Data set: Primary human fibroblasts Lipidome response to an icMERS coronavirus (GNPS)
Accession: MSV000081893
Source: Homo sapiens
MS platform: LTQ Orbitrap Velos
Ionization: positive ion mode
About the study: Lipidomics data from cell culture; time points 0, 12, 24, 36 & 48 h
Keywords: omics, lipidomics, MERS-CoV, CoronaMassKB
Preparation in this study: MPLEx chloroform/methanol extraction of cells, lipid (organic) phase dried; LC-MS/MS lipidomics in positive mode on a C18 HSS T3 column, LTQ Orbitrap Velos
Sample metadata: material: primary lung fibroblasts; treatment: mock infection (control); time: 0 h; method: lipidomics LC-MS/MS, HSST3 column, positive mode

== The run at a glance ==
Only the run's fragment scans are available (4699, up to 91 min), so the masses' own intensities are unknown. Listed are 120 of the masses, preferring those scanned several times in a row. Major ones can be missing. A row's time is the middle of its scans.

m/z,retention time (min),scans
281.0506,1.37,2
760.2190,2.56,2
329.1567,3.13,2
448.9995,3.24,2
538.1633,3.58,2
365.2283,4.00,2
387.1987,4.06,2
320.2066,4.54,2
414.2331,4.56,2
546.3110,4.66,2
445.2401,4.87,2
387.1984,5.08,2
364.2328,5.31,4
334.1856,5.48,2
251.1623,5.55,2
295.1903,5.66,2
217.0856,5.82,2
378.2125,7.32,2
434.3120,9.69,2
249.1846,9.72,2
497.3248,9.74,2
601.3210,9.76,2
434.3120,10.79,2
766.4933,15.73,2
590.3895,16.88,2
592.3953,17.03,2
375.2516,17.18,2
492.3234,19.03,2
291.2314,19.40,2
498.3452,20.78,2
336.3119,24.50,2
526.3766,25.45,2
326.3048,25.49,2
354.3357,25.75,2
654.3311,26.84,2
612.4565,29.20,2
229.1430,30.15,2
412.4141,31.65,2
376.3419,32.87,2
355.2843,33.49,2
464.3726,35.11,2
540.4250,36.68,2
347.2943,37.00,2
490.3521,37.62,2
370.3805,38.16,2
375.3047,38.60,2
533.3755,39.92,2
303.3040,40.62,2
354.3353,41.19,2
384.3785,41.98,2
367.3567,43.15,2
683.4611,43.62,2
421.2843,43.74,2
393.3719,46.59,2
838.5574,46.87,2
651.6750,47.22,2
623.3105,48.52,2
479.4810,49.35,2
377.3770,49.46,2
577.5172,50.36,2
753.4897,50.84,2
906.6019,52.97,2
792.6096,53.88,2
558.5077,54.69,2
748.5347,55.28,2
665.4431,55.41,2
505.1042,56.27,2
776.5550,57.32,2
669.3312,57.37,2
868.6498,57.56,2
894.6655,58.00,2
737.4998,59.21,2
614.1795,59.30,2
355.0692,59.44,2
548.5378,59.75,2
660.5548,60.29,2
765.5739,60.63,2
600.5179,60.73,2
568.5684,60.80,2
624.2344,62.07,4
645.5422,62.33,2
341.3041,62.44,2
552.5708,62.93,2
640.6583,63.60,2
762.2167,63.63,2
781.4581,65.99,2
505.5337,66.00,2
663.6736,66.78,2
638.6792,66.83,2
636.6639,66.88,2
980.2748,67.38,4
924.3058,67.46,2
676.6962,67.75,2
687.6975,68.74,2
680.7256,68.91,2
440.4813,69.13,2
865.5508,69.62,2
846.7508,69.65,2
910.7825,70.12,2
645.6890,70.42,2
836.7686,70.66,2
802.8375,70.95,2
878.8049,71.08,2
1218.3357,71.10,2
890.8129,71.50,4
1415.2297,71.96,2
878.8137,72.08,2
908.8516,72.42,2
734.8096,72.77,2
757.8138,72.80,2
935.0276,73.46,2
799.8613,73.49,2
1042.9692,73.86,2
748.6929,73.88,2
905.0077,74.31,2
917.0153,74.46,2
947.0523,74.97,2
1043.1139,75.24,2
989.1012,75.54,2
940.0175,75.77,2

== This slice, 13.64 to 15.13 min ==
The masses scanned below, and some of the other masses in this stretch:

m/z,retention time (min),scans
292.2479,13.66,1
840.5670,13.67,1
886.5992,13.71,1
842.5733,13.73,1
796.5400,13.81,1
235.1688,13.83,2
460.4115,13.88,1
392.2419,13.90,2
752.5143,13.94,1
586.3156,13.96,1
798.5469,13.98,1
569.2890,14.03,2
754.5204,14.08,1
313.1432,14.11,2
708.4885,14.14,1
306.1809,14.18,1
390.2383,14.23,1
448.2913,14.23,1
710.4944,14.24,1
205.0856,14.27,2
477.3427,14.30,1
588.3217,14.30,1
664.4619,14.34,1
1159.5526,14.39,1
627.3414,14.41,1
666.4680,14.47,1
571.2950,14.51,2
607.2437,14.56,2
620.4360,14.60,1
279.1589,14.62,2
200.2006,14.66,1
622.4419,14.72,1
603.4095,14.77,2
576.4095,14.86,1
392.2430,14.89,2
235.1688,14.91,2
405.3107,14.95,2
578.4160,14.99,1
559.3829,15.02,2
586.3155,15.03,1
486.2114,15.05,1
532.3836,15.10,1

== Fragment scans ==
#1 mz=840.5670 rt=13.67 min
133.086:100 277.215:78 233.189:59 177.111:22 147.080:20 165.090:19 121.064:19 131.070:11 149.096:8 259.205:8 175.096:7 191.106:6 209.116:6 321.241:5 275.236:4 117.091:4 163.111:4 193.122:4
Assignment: [M+NH4]+ of C42H78O15; a weak lead is Triton X-100.14, CC(C)(C)CC(C)(C)c1ccc(OCCOCCOCCOCCOCCOCCOCCOCCOCCOCCOCCOCCOCCOCCO)cc1 or something close to it.
Fragment ions: m/z 121.064 C8H9O+; m/z 131.070 C6H11O3+; m/z 133.086 C6H13O3+; m/z 147.080 C10H11O+; m/z 149.096 C10H13O+; m/z 165.090 C10H13O2+; m/z 175.096 C8H15O4+; m/z 177.111 C8H17O4+; m/z 191.106 C12H15O2+; m/z 209.116 C12H17O3+; m/z 233.189 C16H25O+; m/z 259.205 C18H27O+; m/z 275.236 C19H31O+; m/z 277.215 C18H29O2+; m/z 321.241 C20H33O3+
Ranked candidates for C42H78O15 [M+NH4]+: Triton X-100.14, CC(C)(C)CC(C)(C)c1ccc(OCCOCCOCCOCCOCCOCCOCCOCCOCCOCCOCCOCCOCCOCCO)cc1 (0.27); CCCCCCCCc1ccc(OCCOCCOCCOCCOCCOCCOCCOCCOCCOCCOCCOCCOCCOCCO)cc1 (0.15); none of these (0.58)

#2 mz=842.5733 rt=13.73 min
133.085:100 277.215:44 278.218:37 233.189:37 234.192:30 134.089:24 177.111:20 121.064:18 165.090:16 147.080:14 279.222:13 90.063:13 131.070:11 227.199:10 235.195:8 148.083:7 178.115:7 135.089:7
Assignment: Ion formula probably C42H82NO15+. What was isolated is the M+2 isotope of that ion.

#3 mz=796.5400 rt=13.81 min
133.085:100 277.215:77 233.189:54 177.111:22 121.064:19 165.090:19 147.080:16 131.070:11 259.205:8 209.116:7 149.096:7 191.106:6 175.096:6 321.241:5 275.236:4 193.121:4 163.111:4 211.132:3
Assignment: [M+NH4]+ of C40H74O14; a weak lead is Triton X-100.13, CC(C)(C)CC(C)(C)c1ccc(OCCOCCOCCOCCOCCOCCOCCOCCOCCOCCOCCOCCOCCO)cc1 or something close to it.
Fragment ions: m/z 121.064 C8H9O+; m/z 131.070 C6H11O3+; m/z 133.085 C6H13O3+; m/z 147.080 C10H11O+; m/z 149.096 C10H13O+; m/z 165.090 C10H13O2+; m/z 175.096 C8H15O4+; m/z 177.111 C8H17O4+; m/z 191.106 C12H15O2+; m/z 209.116 C12H17O3+; m/z 233.189 C16H25O+; m/z 259.205 C18H27O+; m/z 277.215 C18H29O2+; m/z 321.241 C20H33O3+
Ranked candidates for C40H74O14 [M+NH4]+: Triton X-100.13, CC(C)(C)CC(C)(C)c1ccc(OCCOCCOCCOCCOCCOCCOCCOCCOCCOCCOCCOCCOCCO)cc1 (0.28); CCCCCCCCc1ccc(OCCOCCOCCOCCOCCOCCOCCOCCOCCOCCOCCOCCOCCO)cc1 (0.13); none of these (0.59)

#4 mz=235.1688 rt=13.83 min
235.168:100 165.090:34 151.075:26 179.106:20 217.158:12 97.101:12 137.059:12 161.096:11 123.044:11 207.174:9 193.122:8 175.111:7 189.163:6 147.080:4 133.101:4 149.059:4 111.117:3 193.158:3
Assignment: Ion C15H23O2+, likely [M+H]+ of C15H22O2; structure open.
Fragment ions: m/z 97.101 C7H13+; m/z 111.117 C8H15+; m/z 123.044 C7H7O2+; m/z 133.101 C10H13+; m/z 137.059 C8H9O2+ (C7H14 lost); m/z 147.080 C10H11O+ (C5H12O lost); m/z 149.059 C9H9O2+ (C6H14 lost); m/z 151.075 C9H11O2+ (C6H12 lost); m/z 161.096 C11H13O+ (C4H10O lost); m/z 165.090 C10H13O2+ (C5H10 lost); m/z 175.111 C12H15O+ (C3H8O lost); m/z 179.106 C11H15O2+ (C4H8 lost); m/z 189.163 C14H21+ (CH2O2 lost); m/z 193.122 C12H17O2+ (C3H6 lost); m/z 193.158 C13H21O+ (C2H2O lost); m/z 207.174 C14H23O+ (CO lost); m/z 217.158 C15H21O+ (H2O lost); m/z 235.168 C15H23O2+ (precursor)

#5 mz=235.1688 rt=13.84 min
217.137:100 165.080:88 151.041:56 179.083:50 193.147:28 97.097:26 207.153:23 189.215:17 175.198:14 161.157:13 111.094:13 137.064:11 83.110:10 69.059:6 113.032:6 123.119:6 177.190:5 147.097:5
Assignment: Composition C15H23O2+; not identified further. This scan alone may not settle the call. Much of the strong signal is not assigned to this ion.

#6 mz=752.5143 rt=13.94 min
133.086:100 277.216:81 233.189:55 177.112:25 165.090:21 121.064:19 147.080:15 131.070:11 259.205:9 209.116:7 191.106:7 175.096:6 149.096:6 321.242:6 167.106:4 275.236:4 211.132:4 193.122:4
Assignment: [M+NH4]+ of C38H70O13; a weak lead is CC(C)(C)CC(C)(C)c1ccc(OCCOCCOCCOCCOCCOCCOCCOCCOCCOCCOCCOCCO)cc1 or something close to it.
Fragment ions: m/z 121.064 C8H9O+; m/z 131.070 C6H11O3+; m/z 133.086 C6H13O3+; m/z 147.080 C10H11O+; m/z 149.096 C10H13O+; m/z 165.090 C10H13O2+; m/z 167.106 C10H15O2+; m/z 175.096 C8H15O4+; m/z 177.112 C8H17O4+; m/z 191.106 C12H15O2+; m/z 209.116 C12H17O3+; m/z 233.189 C16H25O+; m/z 259.205 C18H27O+; m/z 277.216 C18H29O2+; m/z 321.242 C20H33O3+
Ranked candidates for C38H70O13 [M+NH4]+: CC(C)(C)CC(C)(C)c1ccc(OCCOCCOCCOCCOCCOCCOCCOCCOCCOCCOCCOCCO)cc1 (0.25); CCCCCCCCc1ccc(OCCOCCOCCOCCOCCOCCOCCOCCOCCOCCOCCOCCO)cc1 (0.17); none of these (0.58)

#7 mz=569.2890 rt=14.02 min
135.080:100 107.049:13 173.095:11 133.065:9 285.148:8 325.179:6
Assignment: [M+H]+ of C36H40O6; a weak lead is CC(C)(c1ccc(O)cc1)c1ccc(OCC(O)COc2ccc(C(C)(C)c3ccc(OCC4CO4)cc3)cc2)cc1 or something close to it. Class: Benzene and substituted derivatives.
Fragment ions: m/z 107.049 C7H7O+; m/z 133.065 C9H9O+; m/z 135.080 C9H11O+; m/z 173.095 C12H13O+; m/z 285.148 C18H21O3+; m/z 325.179 C21H25O3+

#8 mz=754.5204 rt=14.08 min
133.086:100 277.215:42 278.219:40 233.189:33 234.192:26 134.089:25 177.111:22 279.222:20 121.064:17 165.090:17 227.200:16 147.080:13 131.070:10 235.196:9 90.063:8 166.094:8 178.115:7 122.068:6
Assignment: Ion formula probably C38H74NO13+. What was isolated is the M+2 isotope of that ion.

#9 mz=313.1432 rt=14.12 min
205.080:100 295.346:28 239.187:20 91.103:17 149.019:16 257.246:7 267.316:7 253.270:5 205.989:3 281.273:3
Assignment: Composition C19H21O4+; not identified further. This scan alone may not settle the call. Much of the strong signal is not assigned to this ion.

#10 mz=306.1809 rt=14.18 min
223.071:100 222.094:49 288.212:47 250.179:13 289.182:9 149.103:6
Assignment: Ion formula probably C16H24N3O3+. This scan alone may not settle the call.

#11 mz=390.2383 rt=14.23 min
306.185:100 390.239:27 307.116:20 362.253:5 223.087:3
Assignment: Candidate ion formulas, none certain: C21H32N3O4+ 0.31. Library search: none.

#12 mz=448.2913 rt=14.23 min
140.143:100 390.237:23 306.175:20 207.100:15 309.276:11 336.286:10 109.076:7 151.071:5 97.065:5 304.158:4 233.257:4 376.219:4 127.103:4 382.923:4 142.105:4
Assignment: Fragments with one fitting formula: 140.143 C9H18N+, 109.076 C6H9N2+. Formula: undetermined. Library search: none.

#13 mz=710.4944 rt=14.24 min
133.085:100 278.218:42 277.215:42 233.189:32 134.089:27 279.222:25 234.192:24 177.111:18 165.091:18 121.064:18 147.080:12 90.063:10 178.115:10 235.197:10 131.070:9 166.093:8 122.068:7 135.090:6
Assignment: Ion formula probably C36H70NO12+. What was isolated is the M+2 isotope of that ion.

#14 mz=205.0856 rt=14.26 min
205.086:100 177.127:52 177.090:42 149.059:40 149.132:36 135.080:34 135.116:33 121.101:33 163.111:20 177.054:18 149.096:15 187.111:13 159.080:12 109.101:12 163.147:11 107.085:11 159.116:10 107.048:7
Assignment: Ion formula probably C12H13O3+.
Fragment ions: m/z 107.048 C7H7O+ (C5H6O2 lost); m/z 107.085 C8H11+ (C4H2O3 lost); m/z 121.101 C9H13+ (C3O3 lost); m/z 135.080 C9H11O+ (C3H2O2 lost); m/z 149.059 C9H9O2+ (C3H4O lost); m/z 149.096 C10H13O+ (C2O2 lost); m/z 159.080 C11H11O+ (CH2O2 lost); m/z 177.054 C10H9O3+ (C2H4 lost); m/z 177.090 C11H13O2+ (CO lost); m/z 205.086 C12H13O3+ (precursor)
Ranked candidates for C12H14O4 [M+H-H2O]+: 4-(4-ethoxyphenyl)-4-oxobutanoic acid, CCOc1ccc(C(=O)CCC(=O)O)cc1 (0.17); none of these (0.83)

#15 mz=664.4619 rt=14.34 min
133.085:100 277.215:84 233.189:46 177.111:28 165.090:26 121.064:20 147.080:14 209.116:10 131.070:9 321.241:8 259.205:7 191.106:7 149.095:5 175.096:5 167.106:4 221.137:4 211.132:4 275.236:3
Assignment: [M+NH4]+ of C34H62O11; a weak lead is Oxtoxynol-10, CC(C)(C)CC(C)(C)c1ccc(OCCOCCOCCOCCOCCOCCOCCOCCOCCOCCO)cc1 or something close to it. Class: Benzene and substituted derivatives.
Fragment ions: m/z 121.064 C8H9O+; m/z 131.070 C6H11O3+; m/z 133.085 C6H13O3+; m/z 147.080 C10H11O+; m/z 149.095 C10H13O+; m/z 165.090 C10H13O2+; m/z 167.106 C10H15O2+; m/z 175.096 C8H15O4+; m/z 177.111 C8H17O4+; m/z 191.106 C12H15O2+; m/z 209.116 C12H17O3+; m/z 221.137 C10H21O5+; m/z 233.189 C16H25O+; m/z 259.205 C18H27O+; m/z 277.215 C18H29O2+; m/z 321.241 C20H33O3+
Ranked candidates for C34H62O11 [M+NH4]+: Oxtoxynol-10, CC(C)(C)CC(C)(C)c1ccc(OCCOCCOCCOCCOCCOCCOCCOCCOCCOCCO)cc1 (0.29); CCCCCCCCc1ccc(OCCOCCOCCOCCOCCOCCOCCOCCOCCOCCO)cc1 (0.09); CCCCCC(C)(C)c1ccc(OCCOCCOCCOCCOCCOCCOCCOCCOCCOCCO)cc1 (0.03); none of these (0.59)

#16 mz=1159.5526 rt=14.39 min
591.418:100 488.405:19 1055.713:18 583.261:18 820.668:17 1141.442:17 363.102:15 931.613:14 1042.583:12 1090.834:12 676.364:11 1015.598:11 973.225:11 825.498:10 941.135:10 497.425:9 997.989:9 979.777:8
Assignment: Ion formula probably C72H80NaO12+. Another ion of the same compound would help confirm this.

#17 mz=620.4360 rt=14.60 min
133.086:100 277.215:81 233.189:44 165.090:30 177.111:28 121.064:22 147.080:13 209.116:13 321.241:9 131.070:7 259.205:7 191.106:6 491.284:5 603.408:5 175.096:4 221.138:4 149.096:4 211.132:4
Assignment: [M+NH4]+ of C32H58O10; a weak lead is CCCCCCCCc1ccc(OCCOCCOCCOCCOCCOCCOCCOCCOCCO)cc1 or something close to it. Class: Benzene and substituted derivatives.
Fragment ions: m/z 121.064 C8H9O+; m/z 131.070 C6H11O3+; m/z 133.086 C6H13O3+; m/z 147.080 C10H11O+; m/z 149.096 C10H13O+; m/z 165.090 C10H13O2+; m/z 175.096 C8H15O4+; m/z 177.111 C8H17O4+; m/z 191.106 C12H15O2+; m/z 209.116 C12H17O3+; m/z 221.138 C10H21O5+; m/z 233.189 C16H25O+; m/z 259.205 C18H27O+; m/z 277.215 C18H29O2+; m/z 321.241 C20H33O3+; m/z 491.284 C24H43O10+; m/z 603.408 C32H59O10+ (NH3 lost)

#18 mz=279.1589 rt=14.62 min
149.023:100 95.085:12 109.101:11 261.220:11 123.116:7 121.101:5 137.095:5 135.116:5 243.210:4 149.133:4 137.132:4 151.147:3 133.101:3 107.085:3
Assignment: Ion C16H23O4+, likely [M+H]+ of C16H22O4; structure open. Class: Benzene and substituted derivatives.
Fragment ions: m/z 95.085 C7H11+; m/z 109.101 C8H13+; m/z 121.101 C9H13+; m/z 123.116 C9H15+; m/z 135.116 C10H15+; m/z 137.095 C9H13O+; m/z 149.023 C8H5O3+
Ranked candidates for C16H22O4 [M+H]+: Dibutyl phthalate, CCCCOC(=O)c1ccccc1C(=O)OCCCC (0.20); Diisobutyl phthalate, CC(C)COC(=O)c1ccccc1C(=O)OCC(C)C (0.11); MEHP, CCCCC(CC)COC(=O)c1ccccc1C(=O)O (0.06); Octyl hydrogen phthalate, CCCCCCCCOC(=O)c1ccccc1C(=O)O (0.04); none of these (0.59)

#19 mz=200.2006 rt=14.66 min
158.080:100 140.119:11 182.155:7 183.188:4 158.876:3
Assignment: Ion formula probably C12H26NO+. Much of the strong signal is not assigned to this ion.

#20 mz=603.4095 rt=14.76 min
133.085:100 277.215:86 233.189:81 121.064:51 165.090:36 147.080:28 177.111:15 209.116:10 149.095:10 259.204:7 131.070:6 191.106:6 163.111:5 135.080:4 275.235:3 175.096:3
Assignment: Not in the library, but it fragments like Nonoxynol-9 (CCCCCCCCCc1ccc(OCCOCCOCCOCCOCCOCCOCCOCCOCCO)cc1) offset by -14.0157 = -CH2. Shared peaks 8, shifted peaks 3. That gives C32H58O10 ([M+H]+). Reads as one CH2 fewer (demethylated form or lower homolog). Treat the relationship as a lead only.
Fragment ions: m/z 121.064 C8H9O+; m/z 133.085 C6H13O3+; m/z 147.080 C10H11O+; m/z 165.090 C10H13O2+; m/z 177.111 C8H17O4+; m/z 209.116 C12H17O3+; m/z 233.189 C16H25O+; m/z 277.215 C18H29O2+

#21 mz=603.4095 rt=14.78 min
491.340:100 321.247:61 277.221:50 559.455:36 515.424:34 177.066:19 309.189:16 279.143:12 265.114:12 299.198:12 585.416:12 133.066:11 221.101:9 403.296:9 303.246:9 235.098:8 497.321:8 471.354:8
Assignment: Ion formula probably C32H59O10+. This scan alone may not settle the call. Much of the strong signal is not assigned to this ion.

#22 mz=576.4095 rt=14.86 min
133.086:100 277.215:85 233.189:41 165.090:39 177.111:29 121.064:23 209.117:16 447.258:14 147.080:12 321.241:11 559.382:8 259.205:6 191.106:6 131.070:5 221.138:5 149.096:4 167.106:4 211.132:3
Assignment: [M+NH4]+ of C30H54O9; a weak lead is Anapoe-X-114, CC(C)(C)CC(C)(C)c1ccc(OCCOCCOCCOCCOCCOCCOCCOCCO)cc1 or something close to it. Class: Benzene and substituted derivatives.
Fragment ions: m/z 121.064 C8H9O+; m/z 131.070 C6H11O3+; m/z 133.086 C6H13O3+; m/z 147.080 C10H11O+; m/z 149.096 C10H13O+; m/z 165.090 C10H13O2+; m/z 177.111 C8H17O4+; m/z 191.106 C12H15O2+; m/z 209.117 C12H17O3+; m/z 221.138 C10H21O5+; m/z 233.189 C16H25O+; m/z 259.205 C18H27O+; m/z 277.215 C18H29O2+; m/z 447.258 C22H39O9+; m/z 559.382 C30H55O9+ (NH3 lost)
Ranked candidates for C30H54O9 [M+NH4]+: Anapoe-X-114, CC(C)(C)CC(C)(C)c1ccc(OCCOCCOCCOCCOCCOCCOCCOCCO)cc1 (0.36); none of these (0.64)

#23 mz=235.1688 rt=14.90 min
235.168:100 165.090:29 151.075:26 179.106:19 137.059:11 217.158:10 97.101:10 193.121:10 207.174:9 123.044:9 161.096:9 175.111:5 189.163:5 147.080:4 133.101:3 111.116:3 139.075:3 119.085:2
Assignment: Composition C15H23O2+; not identified further.
Fragment ions: m/z 97.101 C7H13+; m/z 111.116 C8H15+; m/z 119.085 C9H11+; m/z 123.044 C7H7O2+; m/z 133.101 C10H13+; m/z 137.059 C8H9O2+ (C7H14 lost); m/z 139.075 C8H11O2+ (C7H12 lost); m/z 147.080 C10H11O+ (C5H12O lost); m/z 151.075 C9H11O2+ (C6H12 lost); m/z 161.096 C11H13O+ (C4H10O lost); m/z 165.090 C10H13O2+ (C5H10 lost); m/z 175.111 C12H15O+ (C3H8O lost); m/z 179.106 C11H15O2+ (C4H8 lost); m/z 189.163 C14H21+ (CH2O2 lost); m/z 193.121 C12H17O2+ (C3H6 lost); m/z 207.174 C14H23O+ (CO lost); m/z 217.158 C15H21O+ (H2O lost); m/z 235.168 C15H23O2+ (precursor)

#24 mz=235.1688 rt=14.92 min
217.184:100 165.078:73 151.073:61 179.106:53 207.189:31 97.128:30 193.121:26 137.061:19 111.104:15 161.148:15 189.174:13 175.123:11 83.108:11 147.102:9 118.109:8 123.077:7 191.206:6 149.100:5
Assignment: Ion formula probably C15H23O2+. Much of the strong signal is not assigned to this ion.

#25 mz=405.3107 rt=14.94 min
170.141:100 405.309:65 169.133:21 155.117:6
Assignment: Candidate ion formulas, none certain: C24H41N2O3+ 0.82. The first would be C24H40N2O3 as [M+H]+. Under C24H41N2O3+: fragments: 169.133 C9H17N2O+, 155.117 C8H15N2O+. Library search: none.

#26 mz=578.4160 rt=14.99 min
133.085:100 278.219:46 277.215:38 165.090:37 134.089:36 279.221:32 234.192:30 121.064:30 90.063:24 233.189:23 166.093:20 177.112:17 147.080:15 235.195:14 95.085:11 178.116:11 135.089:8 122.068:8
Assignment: Fragments with one fitting formula: 95.085 C7H11+. Formula: undetermined. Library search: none.

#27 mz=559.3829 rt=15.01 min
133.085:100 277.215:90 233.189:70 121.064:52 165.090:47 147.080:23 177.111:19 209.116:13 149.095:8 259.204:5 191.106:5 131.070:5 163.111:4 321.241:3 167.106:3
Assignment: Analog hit: Nonoxynol-9 | CCCCCCCCCc1ccc(OCCOCCOCCOCCOCCOCCOCCOCCOCCO)cc1 | [M+H]+ | delta -58.0419 | -C3H6O. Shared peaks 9, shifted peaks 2. So [M+H]+ of C30H54O9. The scaffold is a hypothesis.
Fragment ions: m/z 121.064 C8H9O+; m/z 133.085 C6H13O3+; m/z 147.080 C10H11O+; m/z 165.090 C10H13O2+; m/z 177.111 C8H17O4+; m/z 209.116 C12H17O3+; m/z 233.189 C16H25O+; m/z 277.215 C18H29O2+

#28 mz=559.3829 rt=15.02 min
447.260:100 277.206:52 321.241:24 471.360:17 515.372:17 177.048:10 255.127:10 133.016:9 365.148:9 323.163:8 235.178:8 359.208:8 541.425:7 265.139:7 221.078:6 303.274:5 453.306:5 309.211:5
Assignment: Ion C30H55O9+, likely [M+H]+ of C30H54O9; structure open. This scan alone may not settle the call.
Fragment ions: m/z 321.241 C20H33O3+; m/z 359.208 C18H31O7+; m/z 447.260 C22H39O9+; m/z 453.306 C22H45O9+
Ranked candidates for C30H54O9 [M+H]+: Anapoe-X-114, CC(C)(C)CC(C)(C)c1ccc(OCCOCCOCCOCCOCCOCCOCCOCCO)cc1 (0.31); CCCCCCCCc1ccc(OCCOCCOCCOCCOCCOCCOCCOCCO)cc1 (0.12); none of these (0.57)

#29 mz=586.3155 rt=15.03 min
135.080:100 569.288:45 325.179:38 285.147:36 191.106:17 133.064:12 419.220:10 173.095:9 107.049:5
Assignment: [M+NH4]+ of C36H40O6; a weak lead is CC(C)(c1ccc(O)cc1)c1ccc(OCC(O)COc2ccc(C(C)(C)c3ccc(OCC4CO4)cc3)cc2)cc1 or something close to it. Class: Benzene and substituted derivatives.
Fragment ions: m/z 107.049 C7H7O+; m/z 133.064 C9H9O+; m/z 135.080 C9H11O+; m/z 173.095 C12H13O+; m/z 191.106 C12H15O2+; m/z 285.147 C18H21O3+; m/z 325.179 C21H25O3+; m/z 419.220 C27H31O4+; m/z 569.288 C36H41O6+ (NH3 lost)
Ranked candidates for C36H40O6 [M+NH4]+: CC(C)(c1ccc(O)cc1)c1ccc(OCC(O)COc2ccc(C(C)(C)c3ccc(OCC4CO4)cc3)cc2)cc1 (0.22); CC1(C)c2ccc(cc2)OCC(O)COc2ccc(cc2)C(C)(C)c2ccc(cc2)OCC(O)COc2ccc1cc2 (0.22); none of these (0.56)

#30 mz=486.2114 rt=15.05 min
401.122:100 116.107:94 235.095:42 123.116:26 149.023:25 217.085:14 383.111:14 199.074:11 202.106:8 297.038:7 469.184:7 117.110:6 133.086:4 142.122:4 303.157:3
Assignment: Ion formula probably C26H32NO8+.
Fragment ions: m/z 123.116 C9H15+; m/z 133.086 C6H13O3+; m/z 149.023 C8H5O3+; m/z 199.074 C13H11O2+; m/z 202.106 C9H16NO4+; m/z 217.085 C13H13O3+; m/z 235.095 C13H15O4+; m/z 297.038 C16H9O6+; m/z 383.111 C21H19O7+; m/z 401.122 C21H21O8+ (C5H11N lost); m/z 469.184 C26H29O8+ (NH3 lost)

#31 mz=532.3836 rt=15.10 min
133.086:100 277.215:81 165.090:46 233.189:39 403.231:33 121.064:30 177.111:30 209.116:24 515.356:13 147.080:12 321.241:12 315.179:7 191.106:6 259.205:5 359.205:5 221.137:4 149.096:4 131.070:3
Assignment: [M+NH4]+ of C28H50O8; a weak lead is CC(C)(C)CC(C)(C)c1ccc(OCCOCCOCCOCCOCCOCCOCCO)cc1 or something close to it. Class: Benzene and substituted derivatives.
Fragment ions: m/z 121.064 C8H9O+; m/z 147.080 C10H11O+; m/z 165.090 C10H13O2+; m/z 191.106 C12H15O2+; m/z 209.116 C12H17O3+; m/z 233.189 C16H25O+; m/z 259.205 C18H27O+; m/z 277.215 C18H29O2+; m/z 315.179 C16H27O6+; m/z 359.205 C18H31O7+; m/z 403.231 C20H35O8+; m/z 515.356 C28H51O8+ (NH3 lost)
Ranked candidates for C28H50O8 [M+NH4]+: CC(C)(C)CC(C)(C)c1ccc(OCCOCCOCCOCCOCCOCCOCCO)cc1 (0.43); none of these (0.57)

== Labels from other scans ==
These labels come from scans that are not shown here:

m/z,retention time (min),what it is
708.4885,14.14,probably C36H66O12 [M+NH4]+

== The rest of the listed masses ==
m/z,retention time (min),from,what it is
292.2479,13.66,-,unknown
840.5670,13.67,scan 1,"tentatively Triton X-100.14 or an isomer, C42H78O15 [M+NH4]+, usually a lab contaminant"
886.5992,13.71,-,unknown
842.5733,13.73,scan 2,perhaps an isotope peak of C42H82NO15+
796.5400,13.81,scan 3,"tentatively Triton X-100.13 or an isomer, C40H74O14 [M+NH4]+, usually a lab contaminant"
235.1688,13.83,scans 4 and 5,probably C15H22O2 [M+H]+
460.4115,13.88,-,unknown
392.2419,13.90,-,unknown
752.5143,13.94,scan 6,"tentatively CC(C)(C)CC(C)(C)c1ccc(OCCOCCOCCOCCOCCOCCOCCOCCOCCOCCOCCOCCO)cc1 or an isomer, C38H70O13 [M+NH4]+, usually a lab contaminant"
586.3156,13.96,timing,"probably [M+NH4]+ of the molecule that gives 569.2890 (C36H40O6), usually a lab contaminant"
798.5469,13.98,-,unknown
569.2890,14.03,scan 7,"tentatively CC(C)(c1ccc(O)cc1)c1ccc(OCC(O)COc2ccc(C(C)(C)c3ccc(OCC4CO4)cc3)cc2)cc1 or an isomer, C36H40O6 [M+H]+, usually a lab contaminant"
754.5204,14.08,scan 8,perhaps an isotope peak of C38H74NO13+
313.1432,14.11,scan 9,probably C19H21O4+ (the spectrum may be mixed)
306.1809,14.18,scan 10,tentatively C16H24N3O3+
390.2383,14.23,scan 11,unknown
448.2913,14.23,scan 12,unknown
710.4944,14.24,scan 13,perhaps an isotope peak of C36H70NO12+
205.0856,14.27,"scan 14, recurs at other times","tentatively C12H13O3+ (perhaps background, or a peak's tail)"
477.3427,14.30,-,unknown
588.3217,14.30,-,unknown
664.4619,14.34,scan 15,"tentatively Oxtoxynol-10 or an isomer, C34H62O11 [M+NH4]+, usually a lab contaminant"
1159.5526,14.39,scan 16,tentatively C72H80NaO12+
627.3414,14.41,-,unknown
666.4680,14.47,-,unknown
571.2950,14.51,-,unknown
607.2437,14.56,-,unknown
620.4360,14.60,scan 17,"tentatively CCCCCCCCc1ccc(OCCOCCOCCOCCOCCOCCOCCOCCOCCO)cc1 or an isomer, C32H58O10 [M+NH4]+, usually a lab contaminant"
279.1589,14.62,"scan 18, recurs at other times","probably C16H22O4 [M+H]+ (perhaps background, or a peak's tail)"
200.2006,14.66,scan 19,tentatively C12H26NO+ (the spectrum may be mixed)
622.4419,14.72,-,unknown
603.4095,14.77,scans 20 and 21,probably C32H58O10 [M+H]+
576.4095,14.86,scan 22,"tentatively Anapoe-X-114 or an isomer, C30H54O9 [M+NH4]+, usually a lab contaminant"
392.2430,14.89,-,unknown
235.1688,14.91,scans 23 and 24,C15H23O2+
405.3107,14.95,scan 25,unknown
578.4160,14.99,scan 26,unknown
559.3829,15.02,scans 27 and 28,probably C30H54O9 [M+H]+
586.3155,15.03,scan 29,"tentatively CC(C)(c1ccc(O)cc1)c1ccc(OCC(O)COc2ccc(C(C)(C)c3ccc(OCC4CO4)cc3)cc2)cc1 or an isomer, C36H40O6 [M+NH4]+, usually a lab contaminant"
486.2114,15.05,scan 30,tentatively C26H32NO8+
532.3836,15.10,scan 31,"tentatively CC(C)(C)CC(C)(C)c1ccc(OCCOCCOCCOCCOCCOCCOCCO)cc1 or an isomer, C28H50O8 [M+NH4]+, usually a lab contaminant"

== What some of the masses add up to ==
- At 14.03 min, 2 masses probably come from one molecule, tentatively CC(C)(c1ccc(O)cc1)c1ccc(OCC(O)COc2ccc(C(C)(C)c3ccc(OCC4CO4)cc3)cc2)cc1 or an isomer (C36H40O6), usually a lab contaminant: 569.2890 [M+H]+ and 586.3156 [M+NH4]+.